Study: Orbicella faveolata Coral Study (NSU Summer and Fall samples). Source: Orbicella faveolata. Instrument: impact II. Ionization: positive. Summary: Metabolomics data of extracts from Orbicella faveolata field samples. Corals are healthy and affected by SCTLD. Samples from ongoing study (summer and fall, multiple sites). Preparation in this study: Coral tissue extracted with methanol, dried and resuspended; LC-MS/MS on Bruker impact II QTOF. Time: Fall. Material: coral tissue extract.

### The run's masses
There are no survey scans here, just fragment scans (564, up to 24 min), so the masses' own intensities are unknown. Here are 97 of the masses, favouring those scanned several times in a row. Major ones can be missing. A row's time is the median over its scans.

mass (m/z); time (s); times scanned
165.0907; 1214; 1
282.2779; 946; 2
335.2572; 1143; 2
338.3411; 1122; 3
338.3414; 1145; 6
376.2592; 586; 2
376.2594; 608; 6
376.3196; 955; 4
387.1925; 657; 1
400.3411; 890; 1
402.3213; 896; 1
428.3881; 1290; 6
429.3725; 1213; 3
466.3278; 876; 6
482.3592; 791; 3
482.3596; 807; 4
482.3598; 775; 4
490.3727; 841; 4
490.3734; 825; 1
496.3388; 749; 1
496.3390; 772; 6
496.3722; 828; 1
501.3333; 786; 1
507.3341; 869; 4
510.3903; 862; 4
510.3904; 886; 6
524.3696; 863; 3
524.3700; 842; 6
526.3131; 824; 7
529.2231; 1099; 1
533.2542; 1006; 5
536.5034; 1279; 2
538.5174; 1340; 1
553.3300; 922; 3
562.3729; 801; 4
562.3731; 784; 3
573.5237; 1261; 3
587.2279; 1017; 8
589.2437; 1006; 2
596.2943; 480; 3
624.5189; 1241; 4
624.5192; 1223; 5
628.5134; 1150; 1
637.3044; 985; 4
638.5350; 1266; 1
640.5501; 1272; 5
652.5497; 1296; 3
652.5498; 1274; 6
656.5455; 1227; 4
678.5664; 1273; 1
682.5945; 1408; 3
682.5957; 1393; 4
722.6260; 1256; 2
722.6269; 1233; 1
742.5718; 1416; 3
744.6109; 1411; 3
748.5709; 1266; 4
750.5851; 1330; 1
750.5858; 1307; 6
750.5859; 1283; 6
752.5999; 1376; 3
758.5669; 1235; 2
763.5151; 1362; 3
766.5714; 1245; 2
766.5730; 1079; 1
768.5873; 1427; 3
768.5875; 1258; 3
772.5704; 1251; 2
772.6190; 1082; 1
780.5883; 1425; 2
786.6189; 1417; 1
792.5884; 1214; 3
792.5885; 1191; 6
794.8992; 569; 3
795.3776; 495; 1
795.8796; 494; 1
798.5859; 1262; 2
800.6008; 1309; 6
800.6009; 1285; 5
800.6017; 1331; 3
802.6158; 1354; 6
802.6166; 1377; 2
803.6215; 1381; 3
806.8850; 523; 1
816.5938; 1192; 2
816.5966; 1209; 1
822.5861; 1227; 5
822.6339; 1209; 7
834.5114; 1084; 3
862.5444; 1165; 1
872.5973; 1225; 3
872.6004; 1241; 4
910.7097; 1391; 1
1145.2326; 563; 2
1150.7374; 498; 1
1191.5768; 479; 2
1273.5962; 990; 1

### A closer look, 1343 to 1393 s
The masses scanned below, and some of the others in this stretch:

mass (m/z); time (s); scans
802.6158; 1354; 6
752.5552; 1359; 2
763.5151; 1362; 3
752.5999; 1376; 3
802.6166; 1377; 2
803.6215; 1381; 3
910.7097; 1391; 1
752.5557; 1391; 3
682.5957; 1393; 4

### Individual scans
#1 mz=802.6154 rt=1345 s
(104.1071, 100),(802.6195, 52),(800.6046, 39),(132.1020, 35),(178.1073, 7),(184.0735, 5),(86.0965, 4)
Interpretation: Likely formula C48H83NO8 ([M+H]+, ion C48H84NO8+).
Peak assignments: 802.6195 = C48H84NO8+ precursor | 178.1073 = C7H16NO4+ | 132.1020 = C6H14NO2+ | 104.1071 = C5H14NO+ | 86.0965 = C5H12N+

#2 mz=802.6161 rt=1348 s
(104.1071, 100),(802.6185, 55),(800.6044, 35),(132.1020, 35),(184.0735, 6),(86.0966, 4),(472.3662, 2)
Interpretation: Likely formula C48H83NO8 ([M+H]+, ion C48H84NO8+). Class: Glycerolipids.
Peak assignments: 802.6185 = C48H84NO8+ precursor | 132.1020 = C6H14NO2+ | 104.1071 = C5H14NO+ | 86.0966 = C5H12N+

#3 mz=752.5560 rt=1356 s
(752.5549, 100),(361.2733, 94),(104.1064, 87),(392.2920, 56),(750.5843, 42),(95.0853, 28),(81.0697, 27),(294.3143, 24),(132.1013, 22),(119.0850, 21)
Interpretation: Ion formula C43H79NO7P+; adduct and structure open. Class: Glycerophospholipids.
Peak assignments: 752.5549 = C43H79NO7P+ precursor | 361.2733 = C23H37O3+ | 294.3143 = C20H40N+ | 132.1013 = C6H14NO2+ | 119.0850 = C9H11+ | 104.1064 = C5H14NO+ | 95.0853 = C7H11+ | 81.0697 = C6H9+

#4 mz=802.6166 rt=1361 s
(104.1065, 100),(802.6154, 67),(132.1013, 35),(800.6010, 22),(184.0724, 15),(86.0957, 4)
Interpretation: Likely formula C48H83NO8 ([M+H]+, ion C48H84NO8+). Class: Glycerolipids.
Peak assignments: 802.6154 = C48H84NO8+ precursor | 132.1013 = C6H14NO2+ | 104.1065 = C5H14NO+ | 86.0957 = C5H12N+

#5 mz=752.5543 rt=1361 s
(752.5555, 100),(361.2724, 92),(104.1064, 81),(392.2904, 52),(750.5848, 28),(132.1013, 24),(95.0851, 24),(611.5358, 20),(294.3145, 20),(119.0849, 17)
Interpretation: Likely formula C43H78NO7P ([M+H]+, ion C43H79NO7P+). Class: Glycerophospholipids.
Peak assignments: 752.5555 = C43H79NO7P+ precursor | 611.5358 = C41H71O3+ | 392.2904 = C20H43NO4P+ | 361.2724 = C23H37O3+ | 294.3145 = C20H40N+ | 132.1013 = C6H14NO2+ | 119.0849 = C9H11+ | 104.1064 = C5H14NO+ | 95.0851 = C7H11+

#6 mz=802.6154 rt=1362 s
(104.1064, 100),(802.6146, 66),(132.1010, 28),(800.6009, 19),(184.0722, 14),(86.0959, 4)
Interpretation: Likely formula C48H83NO8 ([M+H]+, ion C48H84NO8+).
Peak assignments: 802.6146 = C48H84NO8+ precursor | 132.1010 = C6H14NO2+ | 104.1064 = C5H14NO+ | 86.0959 = C5H12N+

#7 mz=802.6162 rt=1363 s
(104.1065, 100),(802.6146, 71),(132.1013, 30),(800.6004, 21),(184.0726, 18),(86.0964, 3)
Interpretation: Likely formula C48H83NO8 ([M+H]+, ion C48H84NO8+). Class: Glycerolipids.
Peak assignments: 802.6146 = C48H84NO8+ precursor | 132.1013 = C6H14NO2+ | 104.1065 = C5H14NO+

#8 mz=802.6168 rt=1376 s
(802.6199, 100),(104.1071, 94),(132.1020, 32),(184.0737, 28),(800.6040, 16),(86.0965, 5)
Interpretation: Likely formula C48H83NO8 ([M+H]+, ion C48H84NO8+).
Peak assignments: 802.6199 = C48H84NO8+ precursor | 132.1020 = C6H14NO2+ | 104.1071 = C5H14NO+ | 86.0965 = C5H12N+

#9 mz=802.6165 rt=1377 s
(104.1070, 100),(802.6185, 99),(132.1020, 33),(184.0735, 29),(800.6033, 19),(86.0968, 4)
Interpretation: Likely formula C48H83NO8 ([M+H]+, ion C48H84NO8+). Class: Glycerolipids.
Peak assignments: 802.6185 = C48H84NO8+ precursor | 132.1020 = C6H14NO2+ | 104.1070 = C5H14NO+

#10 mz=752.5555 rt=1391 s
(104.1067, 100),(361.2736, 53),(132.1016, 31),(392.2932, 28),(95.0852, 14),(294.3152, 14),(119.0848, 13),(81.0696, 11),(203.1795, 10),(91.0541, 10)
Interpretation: Lipid PE O-38:5 (C43H78NO7P, [M+H]+); chains and positions are not fixed.
Peak assignments: 361.2736 = C23H37O3+ | 294.3152 = C20H40N+ | 203.1795 = C15H23+ | 132.1016 = C6H14NO2+ | 119.0848 = C9H11+ | 104.1067 = C5H14NO+ | 95.0852 = C7H11+ | 91.0541 = C7H7+ | 81.0696 = C6H9+

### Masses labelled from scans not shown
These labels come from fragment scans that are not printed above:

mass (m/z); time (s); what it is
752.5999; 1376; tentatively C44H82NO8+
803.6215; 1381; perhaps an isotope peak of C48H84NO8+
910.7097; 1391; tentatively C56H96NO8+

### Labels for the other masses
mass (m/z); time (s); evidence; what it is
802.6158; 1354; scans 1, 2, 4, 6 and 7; probably C48H83NO8 [M+H]+
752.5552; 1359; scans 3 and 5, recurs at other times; probably C43H78NO7P [M+H]+ (perhaps background, or a peak's tail)
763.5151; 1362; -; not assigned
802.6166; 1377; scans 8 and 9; probably C48H83NO8 [M+H]+
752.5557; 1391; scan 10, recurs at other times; PE O-38:5, C43H78NO7P [M+H]+ (perhaps background, or a peak's tail)
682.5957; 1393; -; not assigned